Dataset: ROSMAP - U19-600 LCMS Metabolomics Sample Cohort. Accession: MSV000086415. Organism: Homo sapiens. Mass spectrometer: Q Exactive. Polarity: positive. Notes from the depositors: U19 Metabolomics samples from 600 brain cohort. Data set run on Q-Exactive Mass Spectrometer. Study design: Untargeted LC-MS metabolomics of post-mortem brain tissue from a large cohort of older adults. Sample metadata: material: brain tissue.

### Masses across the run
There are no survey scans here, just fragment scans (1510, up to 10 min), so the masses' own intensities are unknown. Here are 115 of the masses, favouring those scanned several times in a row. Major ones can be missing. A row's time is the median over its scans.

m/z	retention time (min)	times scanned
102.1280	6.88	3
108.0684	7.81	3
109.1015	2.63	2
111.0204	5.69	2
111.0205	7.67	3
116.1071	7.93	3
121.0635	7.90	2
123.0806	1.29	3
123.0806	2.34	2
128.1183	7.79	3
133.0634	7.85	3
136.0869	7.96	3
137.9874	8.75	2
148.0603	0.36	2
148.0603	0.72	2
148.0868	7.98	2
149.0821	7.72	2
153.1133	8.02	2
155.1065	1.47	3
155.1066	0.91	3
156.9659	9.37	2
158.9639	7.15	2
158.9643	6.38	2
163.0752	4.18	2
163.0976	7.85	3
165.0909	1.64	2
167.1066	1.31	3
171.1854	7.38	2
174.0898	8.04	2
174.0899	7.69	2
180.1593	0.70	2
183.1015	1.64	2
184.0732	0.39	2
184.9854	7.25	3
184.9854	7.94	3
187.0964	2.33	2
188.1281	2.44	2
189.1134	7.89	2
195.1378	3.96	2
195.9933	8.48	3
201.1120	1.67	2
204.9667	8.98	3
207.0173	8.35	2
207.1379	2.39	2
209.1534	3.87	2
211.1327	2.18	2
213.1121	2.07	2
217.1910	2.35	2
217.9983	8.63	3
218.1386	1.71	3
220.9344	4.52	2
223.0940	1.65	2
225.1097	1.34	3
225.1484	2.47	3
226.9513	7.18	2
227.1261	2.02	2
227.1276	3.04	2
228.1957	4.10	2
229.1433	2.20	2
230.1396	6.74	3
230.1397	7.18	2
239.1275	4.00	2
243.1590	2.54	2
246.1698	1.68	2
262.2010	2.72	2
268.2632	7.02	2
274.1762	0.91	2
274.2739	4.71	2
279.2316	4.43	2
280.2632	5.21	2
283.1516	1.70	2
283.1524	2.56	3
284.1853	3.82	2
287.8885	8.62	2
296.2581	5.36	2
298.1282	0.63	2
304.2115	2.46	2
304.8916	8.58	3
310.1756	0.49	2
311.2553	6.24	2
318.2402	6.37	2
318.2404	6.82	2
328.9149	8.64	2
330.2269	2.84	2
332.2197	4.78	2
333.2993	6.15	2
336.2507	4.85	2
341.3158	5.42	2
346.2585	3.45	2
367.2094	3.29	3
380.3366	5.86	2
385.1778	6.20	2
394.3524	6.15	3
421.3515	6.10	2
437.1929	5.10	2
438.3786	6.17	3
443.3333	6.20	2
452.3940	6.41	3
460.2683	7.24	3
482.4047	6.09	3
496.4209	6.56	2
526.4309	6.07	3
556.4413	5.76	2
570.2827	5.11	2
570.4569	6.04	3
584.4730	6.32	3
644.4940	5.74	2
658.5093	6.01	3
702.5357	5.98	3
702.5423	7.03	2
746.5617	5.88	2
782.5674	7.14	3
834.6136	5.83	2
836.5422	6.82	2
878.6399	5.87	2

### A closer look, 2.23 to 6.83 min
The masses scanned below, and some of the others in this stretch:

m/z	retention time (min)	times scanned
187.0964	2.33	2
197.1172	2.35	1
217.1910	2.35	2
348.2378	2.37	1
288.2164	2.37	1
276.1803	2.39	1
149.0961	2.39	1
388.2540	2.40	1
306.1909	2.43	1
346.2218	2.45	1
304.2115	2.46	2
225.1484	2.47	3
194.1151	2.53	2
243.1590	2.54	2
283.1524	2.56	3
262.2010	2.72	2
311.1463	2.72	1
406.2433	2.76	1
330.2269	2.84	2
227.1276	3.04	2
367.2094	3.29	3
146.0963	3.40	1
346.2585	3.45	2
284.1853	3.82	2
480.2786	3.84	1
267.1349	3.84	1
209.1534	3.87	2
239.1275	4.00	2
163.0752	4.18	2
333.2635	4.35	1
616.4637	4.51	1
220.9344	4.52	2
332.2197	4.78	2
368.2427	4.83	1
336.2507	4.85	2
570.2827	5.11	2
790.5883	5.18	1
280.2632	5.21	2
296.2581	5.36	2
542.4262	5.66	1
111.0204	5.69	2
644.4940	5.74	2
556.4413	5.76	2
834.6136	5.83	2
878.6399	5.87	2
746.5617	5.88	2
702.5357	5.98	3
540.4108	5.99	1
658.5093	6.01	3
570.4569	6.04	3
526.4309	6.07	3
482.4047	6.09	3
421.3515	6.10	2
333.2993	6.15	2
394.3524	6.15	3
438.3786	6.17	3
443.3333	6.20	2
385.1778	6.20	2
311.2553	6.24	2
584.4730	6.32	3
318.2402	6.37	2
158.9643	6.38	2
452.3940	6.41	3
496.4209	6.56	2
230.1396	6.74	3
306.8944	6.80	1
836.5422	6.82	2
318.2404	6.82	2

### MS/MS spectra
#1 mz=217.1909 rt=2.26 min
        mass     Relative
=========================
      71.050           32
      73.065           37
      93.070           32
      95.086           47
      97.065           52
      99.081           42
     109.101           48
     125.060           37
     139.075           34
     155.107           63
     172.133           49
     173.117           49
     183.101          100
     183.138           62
Ion formula probably C11H25N2O2+. Another ion of the same compound would help confirm this. Much of the strong signal is not assigned to this ion.

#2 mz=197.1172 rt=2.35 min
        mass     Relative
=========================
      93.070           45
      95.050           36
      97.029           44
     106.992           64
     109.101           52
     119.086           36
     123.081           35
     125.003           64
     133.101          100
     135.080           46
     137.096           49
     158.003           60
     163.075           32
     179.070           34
Ion C11H17O3+, likely [M+H]+ of C11H16O3; structure open. A better scan would help confirm this.
Peak assignments:
  93.070 = C7H9+ loss of C4H8O3
  95.050 = C6H7O+ loss of C5H10O2
  97.029 = C5H5O2+ loss of C6H12O
  109.101 = C8H13+ loss of C3H4O3
  119.086 = C9H11+ loss of C2H6O3
  123.081 = C8H11O+ loss of C3H6O2
  133.101 = C10H13+ loss of CH2O2 + H2O
  135.080 = C9H11O+ loss of C2H6O2
  137.096 = C9H13O+ loss of C2H4O2
  163.075 = C10H11O2+
Candidates for C11H16O3 [M+H]+, with the chance of each:
  Loliolide, CC1(C)CC(O)CC2(C)OC(=O)C=C12, p=0.15
  none of these, p=0.85

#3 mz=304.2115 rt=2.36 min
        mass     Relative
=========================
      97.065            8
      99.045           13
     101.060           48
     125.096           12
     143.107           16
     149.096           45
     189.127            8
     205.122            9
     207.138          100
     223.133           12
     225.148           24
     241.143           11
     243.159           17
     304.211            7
Ion C15H30NO5+, likely [M+NH4]+ of C15H26O5; structure open. A better scan would help confirm this.
Peak assignments:
  97.065 = C6H9O+
  99.045 = C5H7O2+
  101.060 = C5H9O2+
  125.096 = C8H13O+ loss of C7H17NO4
  143.107 = C8H15O2+ loss of C7H15NO3
  149.096 = C10H13O+
  189.127 = C13H17O+
  205.122 = C13H17O2+
  207.138 = C13H19O2+
  223.133 = C13H19O3+
  225.148 = C13H21O3+
  241.143 = C13H21O4+
  243.159 = C13H23O4+ loss of C2H7NO
  304.211 = C15H30NO5+ precursor

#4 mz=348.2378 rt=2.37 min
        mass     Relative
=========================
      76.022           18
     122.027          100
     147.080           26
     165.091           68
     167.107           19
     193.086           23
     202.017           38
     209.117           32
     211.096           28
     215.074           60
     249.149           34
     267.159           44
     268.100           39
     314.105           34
Ion C17H34NO6+, likely [M+NH4]+ of C17H30O6; structure open. Much of the strong signal is not assigned to this ion.

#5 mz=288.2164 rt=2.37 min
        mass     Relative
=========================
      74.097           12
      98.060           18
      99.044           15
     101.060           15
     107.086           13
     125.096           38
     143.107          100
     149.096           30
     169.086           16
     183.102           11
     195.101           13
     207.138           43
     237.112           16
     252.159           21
Ion formula probably C15H30NO4+.
Peak assignments:
  99.044 = C5H7O2+ loss of C10H23NO2
  101.060 = C5H9O2+ loss of C10H21NO2
  107.086 = C8H11+
  125.096 = C8H13O+ loss of C7H17NO3
  143.107 = C8H15O2+ loss of C7H15NO2
  149.096 = C10H13O+
  207.138 = C13H19O2+

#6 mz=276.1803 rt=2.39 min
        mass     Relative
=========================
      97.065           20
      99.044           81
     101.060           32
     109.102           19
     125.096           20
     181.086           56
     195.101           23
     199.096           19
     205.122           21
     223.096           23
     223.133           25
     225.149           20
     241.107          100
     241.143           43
Ion formula probably C13H26NO5+.
Peak assignments:
  97.065 = C6H9O+ loss of C7H17NO4
  99.044 = C5H7O2+ loss of C8H19NO3
  101.060 = C5H9O2+ loss of C8H17NO3
  109.102 = C8H13+ loss of C5H13NO5
  125.096 = C8H13O+ loss of C5H13NO4
  181.086 = C10H13O3+
  195.101 = C11H15O3+
  199.096 = C10H15O4+
  205.122 = C13H17O2+
  223.133 = C13H19O3+ loss of 2 H2O + NH3
  241.143 = C13H21O4+ loss of H2O + NH3
Candidates for C13H22O5 [M+NH4]+, with the chance of each:
  7,9-dihydroxy-3-methyl-8-oxo-dodecan-4-olide, CCCC(O)C(=O)C(O)CCC1OC(=O)CC1C, p=0.13
  none of these, p=0.87

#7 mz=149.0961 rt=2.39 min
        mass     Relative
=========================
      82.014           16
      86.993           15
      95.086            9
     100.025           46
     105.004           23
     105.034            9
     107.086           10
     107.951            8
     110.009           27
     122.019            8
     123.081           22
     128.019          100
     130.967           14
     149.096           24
Ion formula probably C10H13O+. Much of the strong signal is not assigned to this ion.

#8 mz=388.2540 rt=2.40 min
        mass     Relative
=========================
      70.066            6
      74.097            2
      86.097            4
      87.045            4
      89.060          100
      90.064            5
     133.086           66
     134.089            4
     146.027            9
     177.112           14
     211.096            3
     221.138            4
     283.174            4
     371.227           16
Likely Octaethylene glycol, OCCOCCOCCOCCOCCOCCOCCOCCO (C16H34O9, [M+NH4]+). Class: Organooxygen compounds.
Peak assignments:
  87.045 = C4H7O2+
  89.060 = C4H9O2+
  133.086 = C6H13O3+
  177.112 = C8H17O4+
  371.227 = C16H35O9+ loss of NH3
Candidates for C16H34O9 [M+NH4]+, with the chance of each:
  Octaethylene glycol, OCCOCCOCCOCCOCCOCCOCCOCCO, p=0.88
  none of these, p=0.12

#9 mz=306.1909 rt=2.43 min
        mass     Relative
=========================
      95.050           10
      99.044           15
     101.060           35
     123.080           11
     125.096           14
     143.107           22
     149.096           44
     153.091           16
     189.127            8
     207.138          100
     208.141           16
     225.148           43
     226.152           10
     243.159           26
Ion C14H28NO6+, likely [M+NH4]+ of C14H24O6; structure open.
Peak assignments:
  95.050 = C6H7O+
  99.044 = C5H7O2+
  101.060 = C5H9O2+
  123.080 = C8H11O+
  125.096 = C8H13O+ loss of C6H15NO5
  143.107 = C8H15O2+ loss of C6H13NO4
  149.096 = C10H13O+
  153.091 = C9H13O2+
  189.127 = C13H17O+
  207.138 = C13H19O2+
  225.148 = C13H21O3+
  243.159 = C13H23O4+ loss of CH5NO2

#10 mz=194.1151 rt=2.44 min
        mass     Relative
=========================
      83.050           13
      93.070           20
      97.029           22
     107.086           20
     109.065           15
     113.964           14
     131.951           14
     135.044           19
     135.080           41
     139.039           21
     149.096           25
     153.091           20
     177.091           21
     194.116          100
Small ions: 83.050 C5H7O+.

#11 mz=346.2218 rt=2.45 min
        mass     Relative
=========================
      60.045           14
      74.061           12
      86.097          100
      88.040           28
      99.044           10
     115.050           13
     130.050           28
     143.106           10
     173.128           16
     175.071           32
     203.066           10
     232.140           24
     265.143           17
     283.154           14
Ion formula probably C17H32NO6+. A better scan would help confirm this.
Peak assignments:
  99.044 = C5H7O2+
  143.106 = C8H15O2+
  265.143 = C15H21O4+
  283.154 = C15H23O5+

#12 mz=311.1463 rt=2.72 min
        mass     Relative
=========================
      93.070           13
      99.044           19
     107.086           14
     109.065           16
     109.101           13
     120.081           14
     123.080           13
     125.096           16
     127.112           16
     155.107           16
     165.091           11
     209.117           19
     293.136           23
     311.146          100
Mass differences fit H2O to 293.136. Tentative formulas, best first: C14H24NaO6+ 0.68. Top candidate: [M+Na]+ of C14H24O6. Assuming C14H24NaO6+: fragments: 293.136 C14H22NaO5+, 209.117 C12H17O3+, 165.091 C10H13O2+, 155.107 C9H15O2+, 127.112 C8H15O+, 125.096 C8H13O+, 123.080 C8H11O+, 109.101 C8H13+, 109.065 C7H9O+, 107.086 C8H11+, 99.044 C5H7O2+, 93.070 C7H9+.

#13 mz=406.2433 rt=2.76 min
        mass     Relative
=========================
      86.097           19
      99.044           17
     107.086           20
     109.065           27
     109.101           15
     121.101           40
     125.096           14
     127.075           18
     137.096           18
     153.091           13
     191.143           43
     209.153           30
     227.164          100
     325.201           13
Ion formula probably C19H36NO8+. This spectrum alone may not be enough to confirm it.
Peak assignments:
  99.044 = C5H7O2+
  107.086 = C8H11+
  109.065 = C7H9O+
  109.101 = C8H13+
  121.101 = C9H13+
  125.096 = C8H13O+
  127.075 = C7H11O2+
  137.096 = C9H13O+
  153.091 = C9H13O2+
  191.143 = C13H19O+
  209.153 = C13H21O2+ loss of C6H15NO6
  227.164 = C13H23O3+ loss of C6H13NO5
  325.201 = C18H29O5+

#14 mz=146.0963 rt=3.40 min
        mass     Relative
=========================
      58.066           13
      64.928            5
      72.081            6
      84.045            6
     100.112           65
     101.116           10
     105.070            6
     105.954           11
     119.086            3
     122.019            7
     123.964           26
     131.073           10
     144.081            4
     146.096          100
Ion formula probably C10H12N+.

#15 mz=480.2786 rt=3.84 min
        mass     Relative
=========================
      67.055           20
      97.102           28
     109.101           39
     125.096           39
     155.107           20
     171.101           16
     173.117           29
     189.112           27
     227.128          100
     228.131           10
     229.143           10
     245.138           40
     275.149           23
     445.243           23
Ion formula probably C22H42NO10+.
Peak assignments:
  67.055 = C5H7+
  97.102 = C7H13+
  109.101 = C8H13+
  125.096 = C8H13O+
  155.107 = C9H15O2+
  171.101 = C9H15O3+
  173.117 = C9H17O3+
  189.112 = C9H17O4+
  227.128 = C12H19O4+
  229.143 = C12H21O4+
  245.138 = C12H21O5+
  275.149 = C13H23O6+

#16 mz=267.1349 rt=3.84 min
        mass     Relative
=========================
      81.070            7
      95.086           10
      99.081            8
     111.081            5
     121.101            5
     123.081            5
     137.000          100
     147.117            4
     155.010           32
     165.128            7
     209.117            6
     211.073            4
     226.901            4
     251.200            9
Small ions: 165.128 C11H17O+, 123.081 C8H11O+, 99.081 C6H11O+, 95.086 C7H11+, 81.070 C6H9+.

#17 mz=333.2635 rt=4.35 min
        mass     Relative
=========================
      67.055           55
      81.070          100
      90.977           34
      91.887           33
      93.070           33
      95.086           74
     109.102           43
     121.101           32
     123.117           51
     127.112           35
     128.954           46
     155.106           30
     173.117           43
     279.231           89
Ion C18H37O5+, likely [M+H]+ of C18H36O5; structure open.
Peak assignments:
  67.055 = C5H7+
  81.070 = C6H9+
  93.070 = C7H9+
  95.086 = C7H11+
  109.102 = C8H13+
  121.101 = C9H13+
  123.117 = C9H15+
  127.112 = C8H15O+
  155.106 = C9H15O2+
  173.117 = C9H17O3+ loss of C9H20O2
Candidates for C18H36O5 [M+H]+, with the chance of each:
  Isophloionolic acid, O=C(O)CCCCCCCC(O)C(O)CCCCCCCCO, p=0.15
  none of these, p=0.85

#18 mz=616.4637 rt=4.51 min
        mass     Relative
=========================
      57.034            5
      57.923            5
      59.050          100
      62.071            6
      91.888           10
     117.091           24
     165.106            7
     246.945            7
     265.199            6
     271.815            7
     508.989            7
Likely PPG (10), CC(O)COC(C)COC(C)COC(C)COC(C)COC(C)COC(C)COC(C)COC(C)COC(C)CO (C30H62O11, [M+NH4]+). A better scan would help confirm this.
Peak assignments:
  57.034 = C3H5O+
  59.050 = C3H7O+
  117.091 = C6H13O2+
Candidates for C30H62O11 [M+NH4]+, with the chance of each:
  PPG (10), CC(O)COC(C)COC(C)COC(C)COC(C)COC(C)COC(C)COC(C)COC(C)COC(C)CO, p=0.80
  none of these, p=0.20

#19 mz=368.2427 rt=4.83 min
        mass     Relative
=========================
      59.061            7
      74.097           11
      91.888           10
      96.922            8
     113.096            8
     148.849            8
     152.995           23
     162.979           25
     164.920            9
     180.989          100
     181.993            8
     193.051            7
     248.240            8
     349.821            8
Small ions: 113.096 C7H13O+, 74.097 C4H12N+.

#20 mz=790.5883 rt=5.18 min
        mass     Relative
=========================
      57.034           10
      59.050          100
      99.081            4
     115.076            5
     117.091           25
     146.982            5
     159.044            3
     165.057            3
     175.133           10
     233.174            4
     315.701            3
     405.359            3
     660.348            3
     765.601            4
Likely CC(O)COC(C)COC(C)COC(C)COC(C)COC(C)COC(C)COC(C)COC(C)COC(C)COC(C)COC(C)COC(C)CO (C39H80O14, [M+NH4]+).
Peak assignments:
  57.034 = C3H5O+
  59.050 = C3H7O+
  99.081 = C6H11O+
  115.076 = C6H11O2+
  117.091 = C6H13O2+
  175.133 = C9H19O3+
  233.174 = C12H25O4+
Candidates for C39H80O14 [M+NH4]+, with the chance of each:
  CC(O)COC(C)COC(C)COC(C)COC(C)COC(C)COC(C)COC(C)COC(C)COC(C)COC(C)COC(C)COC(C)CO, p=0.76
  none of these, p=0.24

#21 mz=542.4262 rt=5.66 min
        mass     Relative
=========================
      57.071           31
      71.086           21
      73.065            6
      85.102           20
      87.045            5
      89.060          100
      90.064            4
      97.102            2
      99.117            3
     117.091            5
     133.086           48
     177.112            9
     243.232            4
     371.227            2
[M+NH4]+ of C27H56O9; a weak lead is CCCCCCCCCCCOCCOCCOCCOCCOCCOCCOCCOCCO or something close to it. Class: Organooxygen compounds.
Peak assignments:
  57.071 = C4H9+
  71.086 = C5H11+
  73.065 = C4H9O+
  85.102 = C6H13+
  87.045 = C4H7O2+
  89.060 = C4H9O2+
  117.091 = C6H13O2+
  133.086 = C6H13O3+
  177.112 = C8H17O4+
  243.232 = C15H31O2+

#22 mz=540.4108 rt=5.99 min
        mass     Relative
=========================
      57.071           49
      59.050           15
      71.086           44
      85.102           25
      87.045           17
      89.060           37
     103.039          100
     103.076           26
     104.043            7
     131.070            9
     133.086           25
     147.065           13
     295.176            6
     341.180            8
[M+NH4]+ of C27H54O9; a weak lead is CCCCCCCCCCCCCOCCOCCOCCOCCOCCOCCOCC(=O)O or something close to it.
Peak assignments:
  57.071 = C4H9+
  59.050 = C3H7O+
  71.086 = C5H11+
  85.102 = C6H13+
  87.045 = C4H7O2+
  89.060 = C4H9O2+
  103.039 = C4H7O3+
  103.076 = C5H11O2+
  131.070 = C6H11O3+
  133.086 = C6H13O3+
  147.065 = C6H11O4+
  295.176 = C13H27O7+

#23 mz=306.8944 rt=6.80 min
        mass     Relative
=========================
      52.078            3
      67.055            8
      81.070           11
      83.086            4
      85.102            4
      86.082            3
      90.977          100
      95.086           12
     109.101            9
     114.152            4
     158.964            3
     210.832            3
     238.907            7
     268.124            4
Small ions: 95.086 C7H11+, 81.070 C6H9+, 67.055 C5H7+.

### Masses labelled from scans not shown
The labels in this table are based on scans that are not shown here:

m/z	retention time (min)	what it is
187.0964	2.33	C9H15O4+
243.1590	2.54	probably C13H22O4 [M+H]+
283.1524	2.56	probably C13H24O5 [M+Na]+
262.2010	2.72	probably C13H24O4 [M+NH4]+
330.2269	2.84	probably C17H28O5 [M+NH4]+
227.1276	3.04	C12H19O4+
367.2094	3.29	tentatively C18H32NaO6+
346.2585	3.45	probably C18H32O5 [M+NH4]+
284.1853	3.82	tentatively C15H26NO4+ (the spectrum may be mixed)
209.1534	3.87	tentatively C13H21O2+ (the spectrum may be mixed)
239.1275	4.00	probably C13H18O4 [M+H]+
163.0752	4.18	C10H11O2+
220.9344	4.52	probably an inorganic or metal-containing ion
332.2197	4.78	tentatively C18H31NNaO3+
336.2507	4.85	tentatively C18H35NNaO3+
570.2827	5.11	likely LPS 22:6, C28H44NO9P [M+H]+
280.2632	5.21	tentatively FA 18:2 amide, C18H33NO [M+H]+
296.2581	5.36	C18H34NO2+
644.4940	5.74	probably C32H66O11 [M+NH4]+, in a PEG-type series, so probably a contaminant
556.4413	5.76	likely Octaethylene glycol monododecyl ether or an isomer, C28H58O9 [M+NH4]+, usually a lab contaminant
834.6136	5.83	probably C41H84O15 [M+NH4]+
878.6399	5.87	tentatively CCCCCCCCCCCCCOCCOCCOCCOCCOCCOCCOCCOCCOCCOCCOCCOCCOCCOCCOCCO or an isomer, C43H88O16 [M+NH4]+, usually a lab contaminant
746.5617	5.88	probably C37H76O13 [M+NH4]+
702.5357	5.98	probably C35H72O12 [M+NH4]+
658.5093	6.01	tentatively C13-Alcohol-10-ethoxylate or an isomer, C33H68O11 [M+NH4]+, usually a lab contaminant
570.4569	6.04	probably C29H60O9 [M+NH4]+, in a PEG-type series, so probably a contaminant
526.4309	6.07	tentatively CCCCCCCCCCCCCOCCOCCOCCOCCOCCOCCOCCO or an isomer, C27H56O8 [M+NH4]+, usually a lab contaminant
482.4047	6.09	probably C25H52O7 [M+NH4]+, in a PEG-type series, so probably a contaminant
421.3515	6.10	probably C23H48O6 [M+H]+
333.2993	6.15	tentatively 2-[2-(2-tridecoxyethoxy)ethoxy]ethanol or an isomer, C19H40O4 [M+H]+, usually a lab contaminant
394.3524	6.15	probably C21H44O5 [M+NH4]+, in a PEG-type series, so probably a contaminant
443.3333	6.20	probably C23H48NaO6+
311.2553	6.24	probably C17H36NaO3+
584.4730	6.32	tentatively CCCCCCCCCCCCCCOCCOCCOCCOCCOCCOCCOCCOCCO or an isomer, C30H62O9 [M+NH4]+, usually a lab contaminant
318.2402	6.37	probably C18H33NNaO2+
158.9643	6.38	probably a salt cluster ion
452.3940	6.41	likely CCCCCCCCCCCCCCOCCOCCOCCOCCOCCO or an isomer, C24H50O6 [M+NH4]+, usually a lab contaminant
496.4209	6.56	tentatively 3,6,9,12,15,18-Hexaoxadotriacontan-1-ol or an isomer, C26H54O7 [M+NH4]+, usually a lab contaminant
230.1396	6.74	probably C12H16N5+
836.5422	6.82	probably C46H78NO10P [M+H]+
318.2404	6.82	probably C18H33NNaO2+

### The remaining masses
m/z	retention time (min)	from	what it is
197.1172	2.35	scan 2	probably C11H16O3 [M+H]+
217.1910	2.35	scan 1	tentatively C11H25N2O2+ (the spectrum may be mixed)
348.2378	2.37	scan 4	probably C17H30O6 [M+NH4]+ (the spectrum may be mixed)
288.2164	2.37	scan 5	tentatively C15H30NO4+
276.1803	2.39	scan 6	tentatively C13H26NO5+
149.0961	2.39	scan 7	tentatively C10H13O+ (the spectrum may be mixed)
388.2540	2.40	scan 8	likely Octaethylene glycol, C16H34O9 [M+NH4]+, usually a lab contaminant
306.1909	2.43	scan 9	probably C14H24O6 [M+NH4]+
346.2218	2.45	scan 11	tentatively C17H32NO6+
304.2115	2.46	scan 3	probably C15H26O5 [M+NH4]+
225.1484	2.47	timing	probably [M+H-H2O]+ of the molecule that gives 243.1590 (C13H22O4)
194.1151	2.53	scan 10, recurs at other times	unlabelled (perhaps background, or a peak's tail)
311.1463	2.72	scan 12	unlabelled
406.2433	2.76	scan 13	tentatively C19H36NO8+
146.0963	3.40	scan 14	tentatively C10H12N+
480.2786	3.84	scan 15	tentatively C22H42NO10+
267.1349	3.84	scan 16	unlabelled
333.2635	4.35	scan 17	probably C18H36O5 [M+H]+
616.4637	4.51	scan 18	likely PPG (10), C30H62O11 [M+NH4]+, usually a lab contaminant
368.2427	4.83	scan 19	unlabelled
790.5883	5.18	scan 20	likely CC(O)COC(C)COC(C)COC(C)COC(C)COC(C)COC(C)COC(C)COC(C)COC(C)COC(C)COC(C)COC(C)CO, C39H80O14 [M+NH4]+, usually a lab contaminant
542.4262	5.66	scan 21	tentatively CCCCCCCCCCCOCCOCCOCCOCCOCCOCCOCCOCCO or an isomer, C27H56O9 [M+NH4]+, usually a lab contaminant
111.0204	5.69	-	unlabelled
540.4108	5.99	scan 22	tentatively CCCCCCCCCCCCCOCCOCCOCCOCCOCCOCCOCC(=O)O or an isomer, C27H54O9 [M+NH4]+, usually a lab contaminant
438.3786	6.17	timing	probably [M+NH4]+ of the molecule that gives 421.3515 (C23H48O6)
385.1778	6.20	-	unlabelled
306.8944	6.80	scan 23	unlabelled

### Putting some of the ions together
- At 2.54 min, 2 masses probably come from one molecule, C13H22O4: 243.1590 [M+H]+ and 225.1484 [M+H-H2O]+.
- At 6.10 min, 2 masses probably come from one molecule, C23H48O6: 421.3515 [M+H]+ and 438.3786 [M+NH4]+.